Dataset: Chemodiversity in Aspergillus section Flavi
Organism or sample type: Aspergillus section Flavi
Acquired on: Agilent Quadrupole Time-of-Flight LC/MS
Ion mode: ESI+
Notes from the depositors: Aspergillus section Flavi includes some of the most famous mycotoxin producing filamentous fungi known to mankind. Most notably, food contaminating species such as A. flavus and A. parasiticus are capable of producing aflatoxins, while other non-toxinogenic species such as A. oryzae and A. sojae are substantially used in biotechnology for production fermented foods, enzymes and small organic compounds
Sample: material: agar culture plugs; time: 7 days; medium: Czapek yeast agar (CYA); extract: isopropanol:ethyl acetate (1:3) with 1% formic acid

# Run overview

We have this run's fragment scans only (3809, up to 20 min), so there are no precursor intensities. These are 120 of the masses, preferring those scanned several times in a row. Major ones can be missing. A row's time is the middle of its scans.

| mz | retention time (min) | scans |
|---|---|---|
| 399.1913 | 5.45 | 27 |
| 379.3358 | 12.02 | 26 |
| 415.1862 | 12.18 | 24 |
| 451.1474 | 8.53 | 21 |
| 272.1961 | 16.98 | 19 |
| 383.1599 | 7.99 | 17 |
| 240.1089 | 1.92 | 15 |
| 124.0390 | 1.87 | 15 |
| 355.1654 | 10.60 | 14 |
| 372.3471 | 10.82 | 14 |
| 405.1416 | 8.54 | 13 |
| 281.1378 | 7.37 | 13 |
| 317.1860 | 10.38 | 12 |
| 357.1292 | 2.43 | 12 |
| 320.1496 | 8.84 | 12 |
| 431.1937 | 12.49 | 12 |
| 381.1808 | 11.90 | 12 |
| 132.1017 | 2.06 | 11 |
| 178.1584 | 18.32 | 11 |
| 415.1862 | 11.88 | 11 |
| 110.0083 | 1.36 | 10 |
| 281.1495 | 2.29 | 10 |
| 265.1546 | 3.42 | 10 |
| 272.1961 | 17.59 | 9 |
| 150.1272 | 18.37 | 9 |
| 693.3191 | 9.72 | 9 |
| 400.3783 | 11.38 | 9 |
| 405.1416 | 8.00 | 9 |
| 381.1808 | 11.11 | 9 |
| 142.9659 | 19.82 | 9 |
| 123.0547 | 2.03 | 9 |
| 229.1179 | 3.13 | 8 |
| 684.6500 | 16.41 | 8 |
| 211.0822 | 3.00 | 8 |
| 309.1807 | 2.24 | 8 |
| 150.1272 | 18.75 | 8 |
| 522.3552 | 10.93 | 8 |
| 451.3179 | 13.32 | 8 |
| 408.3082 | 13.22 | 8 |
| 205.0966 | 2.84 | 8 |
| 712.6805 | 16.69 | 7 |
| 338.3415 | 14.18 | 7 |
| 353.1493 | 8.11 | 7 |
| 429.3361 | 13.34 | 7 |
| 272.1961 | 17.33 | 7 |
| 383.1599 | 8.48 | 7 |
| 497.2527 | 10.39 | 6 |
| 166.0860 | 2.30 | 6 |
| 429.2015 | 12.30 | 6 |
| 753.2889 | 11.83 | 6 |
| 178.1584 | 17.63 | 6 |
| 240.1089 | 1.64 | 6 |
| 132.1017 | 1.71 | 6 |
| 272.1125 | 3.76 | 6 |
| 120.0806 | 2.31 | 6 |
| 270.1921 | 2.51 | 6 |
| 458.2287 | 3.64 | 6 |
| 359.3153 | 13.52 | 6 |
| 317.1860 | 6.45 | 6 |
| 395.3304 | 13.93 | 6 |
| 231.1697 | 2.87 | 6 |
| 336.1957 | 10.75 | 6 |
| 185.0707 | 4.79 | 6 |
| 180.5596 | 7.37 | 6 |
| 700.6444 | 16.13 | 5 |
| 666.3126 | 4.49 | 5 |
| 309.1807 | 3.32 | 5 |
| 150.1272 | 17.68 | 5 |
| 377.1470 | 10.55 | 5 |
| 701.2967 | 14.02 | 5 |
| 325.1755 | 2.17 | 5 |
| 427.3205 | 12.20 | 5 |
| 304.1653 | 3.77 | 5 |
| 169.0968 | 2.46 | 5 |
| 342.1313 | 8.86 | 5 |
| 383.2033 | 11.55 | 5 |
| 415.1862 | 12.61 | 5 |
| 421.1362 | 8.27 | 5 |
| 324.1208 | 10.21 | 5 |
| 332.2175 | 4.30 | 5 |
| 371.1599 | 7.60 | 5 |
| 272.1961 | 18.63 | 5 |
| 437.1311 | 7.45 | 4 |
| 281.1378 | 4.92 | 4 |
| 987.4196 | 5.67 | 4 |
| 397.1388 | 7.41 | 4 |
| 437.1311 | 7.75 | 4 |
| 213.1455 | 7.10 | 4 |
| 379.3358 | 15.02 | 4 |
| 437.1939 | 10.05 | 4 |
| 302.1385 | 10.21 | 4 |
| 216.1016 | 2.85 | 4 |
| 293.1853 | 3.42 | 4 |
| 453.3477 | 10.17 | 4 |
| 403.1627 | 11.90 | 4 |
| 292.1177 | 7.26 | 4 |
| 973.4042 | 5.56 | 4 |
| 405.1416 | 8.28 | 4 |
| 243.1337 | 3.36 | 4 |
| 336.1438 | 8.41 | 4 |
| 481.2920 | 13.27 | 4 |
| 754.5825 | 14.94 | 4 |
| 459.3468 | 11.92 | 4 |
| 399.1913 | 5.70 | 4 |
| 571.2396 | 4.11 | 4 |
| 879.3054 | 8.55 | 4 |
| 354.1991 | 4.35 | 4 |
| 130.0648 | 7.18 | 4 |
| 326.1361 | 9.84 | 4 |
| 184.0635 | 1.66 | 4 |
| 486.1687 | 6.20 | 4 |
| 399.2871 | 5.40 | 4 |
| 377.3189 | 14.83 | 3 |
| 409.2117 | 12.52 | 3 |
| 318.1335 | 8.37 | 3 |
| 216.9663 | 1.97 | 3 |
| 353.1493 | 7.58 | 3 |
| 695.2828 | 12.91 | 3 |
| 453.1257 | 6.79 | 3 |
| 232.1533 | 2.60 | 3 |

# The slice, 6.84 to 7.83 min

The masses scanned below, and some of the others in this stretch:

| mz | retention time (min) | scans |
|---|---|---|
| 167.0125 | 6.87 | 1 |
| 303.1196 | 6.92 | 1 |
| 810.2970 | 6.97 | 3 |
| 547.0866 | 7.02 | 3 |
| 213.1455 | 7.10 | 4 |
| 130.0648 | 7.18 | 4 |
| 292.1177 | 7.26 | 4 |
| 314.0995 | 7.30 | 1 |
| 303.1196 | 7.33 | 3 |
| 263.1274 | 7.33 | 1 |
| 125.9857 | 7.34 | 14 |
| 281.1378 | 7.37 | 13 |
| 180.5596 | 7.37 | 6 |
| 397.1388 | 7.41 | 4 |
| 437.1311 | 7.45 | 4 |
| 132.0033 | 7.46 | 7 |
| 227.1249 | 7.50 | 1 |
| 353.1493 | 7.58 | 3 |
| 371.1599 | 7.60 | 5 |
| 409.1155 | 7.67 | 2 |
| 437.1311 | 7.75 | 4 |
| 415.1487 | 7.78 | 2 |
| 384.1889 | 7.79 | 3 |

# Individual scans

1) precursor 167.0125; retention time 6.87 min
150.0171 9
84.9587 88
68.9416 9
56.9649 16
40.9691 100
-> Reads as inorganic or metal-containing ion. (p = 0.80)

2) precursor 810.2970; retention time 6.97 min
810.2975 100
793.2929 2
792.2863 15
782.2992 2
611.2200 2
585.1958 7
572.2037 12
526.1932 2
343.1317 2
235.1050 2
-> Best ion formula, uncertain: C42H44N5O12+. A better scan would help confirm this. (p = 0.72).
Annotated peaks: 782.2992 C41H44N5O11+ (loss of CO); 792.2863 C42H42N5O11+ (loss of H2O); 793.2929 C42H43N5O11+•; 810.2975 precursor

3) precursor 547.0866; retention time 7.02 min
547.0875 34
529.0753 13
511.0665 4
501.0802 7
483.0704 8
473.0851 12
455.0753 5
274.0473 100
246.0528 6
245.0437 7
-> Ion formula C28H19O12+; adduct and structure open. (p = 1.00). Class: Naphthopyrans.
Annotated peaks: 245.0437 C13H9O5+; 274.0473 C14H10O6+•; 455.0753 C26H15O8+ (loss of C2H4O4); 473.0851 C26H17O9+ (loss of C2H2O3); 483.0704 C27H15O9+ (loss of CH2O2 + H2O); 501.0802 C27H17O10+ (loss of CH2O2); 511.0665 C28H15O10+ (loss of 2 H2O); 529.0753 C28H17O11+ (loss of H2O); 547.0875 precursor

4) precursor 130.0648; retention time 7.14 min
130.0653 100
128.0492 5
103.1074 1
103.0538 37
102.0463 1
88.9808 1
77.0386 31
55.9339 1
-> Ion formula C9H8N+; adduct and structure open. (p = 1.00).
Annotated peaks: 77.0386 C6H5+ (loss of C3H3N); 103.0538 C8H7+ (loss of HCN); 130.0653 precursor

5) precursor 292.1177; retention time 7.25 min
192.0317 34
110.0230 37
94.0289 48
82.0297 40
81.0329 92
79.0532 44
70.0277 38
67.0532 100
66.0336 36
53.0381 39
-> C15H18NO5+; most likely C15H17NO5 as [M+H]+. No structure assigned. (p = 0.78).
Annotated peaks: 53.0381 C4H5+; 66.0336 C4H4N+; 67.0532 C5H7+; 70.0277 C3H4NO+; 79.0532 C6H7+; 81.0329 C5H5O+; 94.0289 C5H4NO+; 110.0230 C5H4NO2+

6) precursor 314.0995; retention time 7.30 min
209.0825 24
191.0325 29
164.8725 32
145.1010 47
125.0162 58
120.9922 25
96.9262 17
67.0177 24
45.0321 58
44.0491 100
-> Appears at about the same time as scan 5, and together they fit one molecule, C15H17NO5, as [M+H]+ there and [M+Na]+ here. The ion is then C15H17NNaO5+.
Annotated peaks: 44.0491 C2H6N+; 67.0177 C4H3O+; 145.1010 C11H13+; 191.0325 C10H7O4+; 209.0825 C14H11NO+•

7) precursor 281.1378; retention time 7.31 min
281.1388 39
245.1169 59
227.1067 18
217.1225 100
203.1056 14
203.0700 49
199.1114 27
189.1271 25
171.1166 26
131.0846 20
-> C15H21O5+; most likely C15H20O5 as [M+H]+. No structure assigned. (p = 0.93). Class: Prenol lipids.
Candidates for C15H20O5 [M+H]+, with the chance of each: Koningic acid, CC(C)C1CCC2(CO2)C2C(=O)OCC(C(=O)O)=CC12: 0.46; CC(C)C1CCC2=C(C(=O)OC2)C1C=C(CO)C(=O)O: 0.30; Flakinin A, CC(C)C1C(O)C2OC(=O)C3CC4OC(=O)C1C4C32C: 0.04; something else: 0.20
Annotated peaks: 131.0846 C10H11+; 171.1166 C13H15+; 189.1271 C13H17O+ (loss of C2H4O4); 199.1114 C14H15O+; 203.0700 C12H11O3+; 203.1056 C13H15O2+ (loss of C2H6O3); 217.1225 C14H17O2+ (loss of CH2O2 + H2O); 227.1067 C15H15O2+ (loss of 3 H2O); 245.1169 C15H17O3+ (loss of 2 H2O); 281.1388 precursor

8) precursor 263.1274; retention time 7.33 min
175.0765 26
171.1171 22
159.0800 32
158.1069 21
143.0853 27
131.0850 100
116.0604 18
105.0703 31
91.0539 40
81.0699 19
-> Ion formula C15H19O4+; adduct and structure open. (p = 1.00).
Annotated peaks: 81.0699 C6H9+; 91.0539 C7H7+; 105.0703 C8H9+; 131.0850 C10H11+; 143.0853 C11H11+; 159.0800 C11H11O+; 171.1171 C13H15+ (loss of C2H4O4)

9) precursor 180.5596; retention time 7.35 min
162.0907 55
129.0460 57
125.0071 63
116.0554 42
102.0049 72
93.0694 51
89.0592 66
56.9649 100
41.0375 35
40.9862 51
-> No annotation.

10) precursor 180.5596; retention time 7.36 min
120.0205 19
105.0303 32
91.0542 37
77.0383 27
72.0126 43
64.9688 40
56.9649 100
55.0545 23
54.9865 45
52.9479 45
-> Not annotated.

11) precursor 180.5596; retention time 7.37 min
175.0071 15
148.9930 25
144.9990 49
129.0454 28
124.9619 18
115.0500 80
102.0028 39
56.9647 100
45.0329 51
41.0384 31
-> Unknown.

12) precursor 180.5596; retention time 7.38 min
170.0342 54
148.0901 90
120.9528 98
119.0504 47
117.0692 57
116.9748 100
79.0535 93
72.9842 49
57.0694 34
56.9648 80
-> Unknown.

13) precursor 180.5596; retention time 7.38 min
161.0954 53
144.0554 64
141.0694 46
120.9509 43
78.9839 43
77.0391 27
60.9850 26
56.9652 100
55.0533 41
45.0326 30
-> Unknown.

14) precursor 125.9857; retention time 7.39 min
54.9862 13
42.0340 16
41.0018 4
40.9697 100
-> Reads as inorganic or metal-containing ion. A better scan would help confirm this. (p = 0.68)

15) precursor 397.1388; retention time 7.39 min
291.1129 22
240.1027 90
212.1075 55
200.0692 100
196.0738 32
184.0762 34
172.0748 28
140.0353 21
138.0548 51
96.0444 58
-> By mass alone: 138.0548 C7H8NO2+, 96.0444 C5H6NO+.

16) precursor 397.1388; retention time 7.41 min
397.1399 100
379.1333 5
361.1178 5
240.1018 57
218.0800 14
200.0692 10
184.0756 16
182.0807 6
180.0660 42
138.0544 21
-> Best ion formula, uncertain: C21H21N2O6+. (p = 0.57).
Candidates for C21H20N2O6 [M+H]+, with the chance of each: COc1ccc2c(c1)C(O)Cc1c(C(=O)Nc3ccc(OC)c(OC)c3)noc1-2 (in silico): 0.06; COc1ccc2c(c1)CC(O)c1c(C(=O)Nc3ccc(OC)c(OC)c3)noc1-2 (in silico): 0.04; COc1ccc(NC(=O)c2noc3c2CCc2c-3ccc(OC)c2O)cc1OC (in silico): 0.03; something else: 0.87
Annotated peaks: 138.0544 C7H8NO2+; 180.0660 C9H10NO3+; 182.0807 C9H12NO3+; 184.0756 C12H10NO+; 200.0692 C12H10NO2+; 218.0800 C12H12NO3+; 240.1018 C15H14NO2+; 361.1178 C21H17N2O4+ (loss of 2 H2O); 397.1399 precursor

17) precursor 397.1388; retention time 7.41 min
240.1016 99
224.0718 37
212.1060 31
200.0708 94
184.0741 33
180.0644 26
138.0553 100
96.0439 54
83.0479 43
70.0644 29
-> Ranked ion formulas (unconfirmed): C21H21N2O6+ 0.59. If right, neutral C21H20N2O6, [M+H]+. Under C21H21N2O6+: fragments: 240.1016 C15H14NO2+, 212.1060 C14H14NO+, 200.0708 C12H10NO2+, 180.0644 C9H10NO3+, 138.0553 C7H8NO2+, 96.0439 C5H6NO+, 83.0479 C5H7O+, 70.0644 C4H8N+.

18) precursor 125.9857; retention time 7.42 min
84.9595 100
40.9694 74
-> Reads as inorganic or metal-containing ion. (p = 0.80)

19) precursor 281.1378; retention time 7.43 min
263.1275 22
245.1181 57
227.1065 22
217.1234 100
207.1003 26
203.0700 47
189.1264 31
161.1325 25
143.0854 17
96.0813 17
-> Neutral losses: H2O to 263.1275, 3 H2O to 227.1065. By mass alone: 161.1325 C12H17+, 143.0854 C11H11+, 96.0813 C6H10N+.

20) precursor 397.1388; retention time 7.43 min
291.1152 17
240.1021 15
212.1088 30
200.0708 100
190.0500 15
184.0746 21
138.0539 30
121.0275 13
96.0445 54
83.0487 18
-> Best ion formula, uncertain: C21H21N2O6+. (p = 0.53).
Annotated peaks: 83.0487 C5H7O+; 96.0445 C5H6NO+; 121.0275 C7H5O2+; 138.0539 C7H8NO2+; 184.0746 C12H10NO+; 190.0500 C10H8NO3+; 200.0708 C12H10NO2+; 240.1021 C15H14NO2+

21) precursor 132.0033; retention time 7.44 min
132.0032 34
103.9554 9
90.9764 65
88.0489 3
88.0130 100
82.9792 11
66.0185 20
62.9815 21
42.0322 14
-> Reads as inorganic or metal-containing ion. A better scan would help confirm this. (p = 0.78)

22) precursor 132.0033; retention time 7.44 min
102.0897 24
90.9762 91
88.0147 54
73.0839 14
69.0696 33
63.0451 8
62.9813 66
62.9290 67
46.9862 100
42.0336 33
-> Reads as inorganic or metal-containing ion. (p = 0.80)

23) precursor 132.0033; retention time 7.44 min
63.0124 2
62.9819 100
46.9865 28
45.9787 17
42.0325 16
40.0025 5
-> Reads as inorganic or metal-containing ion. (p = 0.80)

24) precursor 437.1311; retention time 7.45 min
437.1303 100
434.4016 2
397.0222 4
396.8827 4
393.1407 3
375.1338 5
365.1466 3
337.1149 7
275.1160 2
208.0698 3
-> Best ion formula, uncertain: C21H22N2NaO7+. A better scan would help confirm this. (p = 0.70).
Candidates for C21H22N2O7 [M+Na]+, with the chance of each: Speradine C, CN1C(=O)C23OC(=O)C45OC(C)(O)C(O)C(=O)N4C(C)(C)C(Cc4cccc1c42)C35: 0.21; Penicamedine A, CC(=O)C1(O)C(=O)N2C(C)(C)C3Cc4cccc5c4C4(OC1(O)C2(O)C34)C(=O)N5C: 0.07; something else: 0.72
Annotated peaks: 337.1149 C17H18N2NaO4+; 393.1407 C20H22N2NaO5+ (loss of CO2); 437.1303 precursor

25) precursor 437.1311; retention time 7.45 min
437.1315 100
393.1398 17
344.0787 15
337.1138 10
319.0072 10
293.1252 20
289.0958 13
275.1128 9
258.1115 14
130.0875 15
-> Best ion formula, uncertain: C21H22N2NaO7+. A better scan would help confirm this. (p = 0.70).
Candidates for C21H22N2O7 [M+Na]+, with the chance of each: Speradine C, CN1C(=O)C23OC(=O)C45OC(C)(O)C(O)C(=O)N4C(C)(C)C(Cc4cccc1c42)C35: 0.21; Penicamedine A, CC(=O)C1(O)C(=O)N2C(C)(C)C3Cc4cccc5c4C4(OC1(O)C2(O)C34)C(=O)N5C: 0.07; something else: 0.72
Annotated peaks: 258.1115 C15H16NO3+; 293.1252 C16H18N2NaO2+; 337.1138 C17H18N2NaO4+; 393.1398 C20H22N2NaO5+ (loss of CO2); 437.1315 precursor

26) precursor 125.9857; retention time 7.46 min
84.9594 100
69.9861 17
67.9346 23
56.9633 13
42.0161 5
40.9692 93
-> Reads as inorganic or metal-containing ion. (p = 0.80)

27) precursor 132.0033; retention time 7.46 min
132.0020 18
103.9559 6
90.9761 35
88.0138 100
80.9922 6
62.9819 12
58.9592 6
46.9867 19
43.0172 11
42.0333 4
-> Reads as inorganic or metal-containing ion. A better scan would help confirm this. (p = 0.78)

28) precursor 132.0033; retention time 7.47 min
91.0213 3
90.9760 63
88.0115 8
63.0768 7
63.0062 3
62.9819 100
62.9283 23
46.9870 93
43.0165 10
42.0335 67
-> Reads as inorganic or metal-containing ion. (p = 0.80)

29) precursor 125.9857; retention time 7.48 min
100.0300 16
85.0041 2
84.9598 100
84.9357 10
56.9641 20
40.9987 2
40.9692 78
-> Reads as inorganic or metal-containing ion. (p = 0.80)

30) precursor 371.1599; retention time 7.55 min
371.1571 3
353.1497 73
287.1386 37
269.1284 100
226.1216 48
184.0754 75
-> Ion C20H23N2O5+; neutral C20H22N2O5, RDBE 11; structure open.
Annotated peaks: 184.0754 C12H10NO+; 226.1216 C15H16NO+; 269.1284 C16H17N2O2+; 287.1386 C16H19N2O3+ (loss of C4H4O2); 353.1497 C20H21N2O4+ (loss of H2O); 371.1571 precursor

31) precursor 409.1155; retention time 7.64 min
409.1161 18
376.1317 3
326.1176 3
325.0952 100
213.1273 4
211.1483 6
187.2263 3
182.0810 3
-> C20H22KN2O5+; most likely C20H22N2O5 as [M+K]+. No structure assigned. Another ion of the same compound would help confirm this. (p = 0.82).
Annotated peaks: 211.1483 C16H19+; 213.1273 C15H17O+; 325.0952 C16H18KN2O3+ (loss of C4H4O2); 409.1161 precursor

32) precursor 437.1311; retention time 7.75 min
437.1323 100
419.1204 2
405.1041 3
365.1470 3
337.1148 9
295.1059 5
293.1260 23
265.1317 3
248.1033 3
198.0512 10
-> C21H22N2NaO7+; most likely C21H22N2O7 as [M+Na]+. No structure assigned. Another ion of the same compound would help confirm this. (p = 0.88).
Annotated peaks: 198.0512 C10H9NNaO2+; 248.1033 C15H15NNaO+; 337.1148 C17H18N2NaO4+; 405.1041 C20H18N2NaO6+ (loss of CH4O); 419.1204 C21H20N2NaO6+ (loss of H2O); 437.1323 precursor

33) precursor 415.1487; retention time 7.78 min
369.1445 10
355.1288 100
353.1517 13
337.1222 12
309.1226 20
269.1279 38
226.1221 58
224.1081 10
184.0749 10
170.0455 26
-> Comes out with scan 32, and the two masses fit one molecule, C21H22N2O7, as [M+Na]+ there and [M+H]+ here. The ion is then C21H23N2O7+.
Candidates for C21H22N2O7 [M+H]+, with the chance of each: Speradine C, CN1C(=O)C23OC(=O)C45OC(C)(O)C(O)C(=O)N4C(C)(C)C(Cc4cccc1c42)C35: 0.16; Penicamedine A, CC(=O)C1(O)C(=O)N2C(C)(C)C3Cc4cccc5c4C4(OC1(O)C2(O)C34)C(=O)N5C: 0.14; something else: 0.70
Annotated peaks: 184.0749 C12H10NO+; 226.1221 C15H16NO+; 269.1279 C16H17N2O2+; 309.1226 C18H17N2O3+; 355.1288 C19H19N2O5+ (loss of C2H4O2); 369.1445 C20H21N2O5+ (loss of CH2O2)

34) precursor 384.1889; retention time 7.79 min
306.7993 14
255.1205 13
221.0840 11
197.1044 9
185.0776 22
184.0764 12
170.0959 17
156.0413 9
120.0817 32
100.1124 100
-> C19H27N3NaO4+; most likely C19H27N3O4 as [M+Na]+. No structure assigned. A better scan would help confirm this. (p = 0.71).
Annotated peaks: 100.1124 C6H14N+; 156.0413 C8H7NNaO+; 170.0959 C12H12N+; 184.0764 C12H10NO+; 185.0776 C7H14NaO4+; 197.1044 C11H14N2Na+; 255.1205 C11H17N3O4+•

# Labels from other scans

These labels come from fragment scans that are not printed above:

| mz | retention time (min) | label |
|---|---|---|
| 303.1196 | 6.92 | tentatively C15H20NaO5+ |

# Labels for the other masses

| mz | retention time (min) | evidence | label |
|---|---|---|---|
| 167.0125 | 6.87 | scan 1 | probably an inorganic or metal-containing ion |
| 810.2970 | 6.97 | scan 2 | tentatively C42H44N5O12+ |
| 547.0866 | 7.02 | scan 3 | C28H19O12+ |
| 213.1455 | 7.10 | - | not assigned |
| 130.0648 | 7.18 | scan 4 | C9H8N+ |
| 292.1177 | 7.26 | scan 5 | probably C15H17NO5 [M+H]+ |
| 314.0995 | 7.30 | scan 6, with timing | probably [M+Na]+ of the molecule that gives 292.1177 (C15H17NO5) |
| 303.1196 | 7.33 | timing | probably [M+Na]+ of the molecule that gives 281.1378 (C15H20O5) |
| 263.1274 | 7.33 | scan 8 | C15H19O4+ |
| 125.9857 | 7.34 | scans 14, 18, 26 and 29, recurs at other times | probably an inorganic or metal-containing ion (perhaps background, or a peak's tail) |
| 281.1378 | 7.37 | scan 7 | probably C15H20O5 [M+H]+ |
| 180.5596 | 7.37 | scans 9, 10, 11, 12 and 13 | not assigned |
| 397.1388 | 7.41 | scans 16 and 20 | tentatively C21H21N2O6+ |
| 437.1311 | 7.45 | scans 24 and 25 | tentatively C21H22N2NaO7+ |
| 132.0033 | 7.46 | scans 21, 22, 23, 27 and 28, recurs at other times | probably an inorganic or metal-containing ion (perhaps background, or a peak's tail) |
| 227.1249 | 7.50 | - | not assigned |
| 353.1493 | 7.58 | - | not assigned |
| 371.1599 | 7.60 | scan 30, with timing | probably [M+H]+ of the molecule that gives 409.1155 (C20H22N2O5) |
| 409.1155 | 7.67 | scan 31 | probably C20H22N2O5 [M+K]+ |
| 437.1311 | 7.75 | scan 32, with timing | probably [M+Na]+ of the molecule that gives 415.1487 (C21H22N2O7) |
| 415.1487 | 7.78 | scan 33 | probably C21H22N2O7 [M+H]+ |
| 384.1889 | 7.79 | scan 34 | probably C19H27N3O4 [M+Na]+ |

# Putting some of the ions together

- At 7.26 min, 2 masses probably come from one molecule, C15H17NO5: 292.1177 [M+H]+ and 314.0995 [M+Na]+.
- At 7.37 min, 2 masses probably come from one molecule, C15H20O5: 281.1378 [M+H]+ and 303.1196 [M+Na]+.
- At 7.67 min, 2 masses probably come from one molecule, C20H22N2O5: 409.1155 [M+K]+ and 371.1599 [M+H]+.
- At 7.78 min, 2 masses probably come from one molecule, C21H22N2O7: 415.1487 [M+H]+ and 437.1311 [M+Na]+.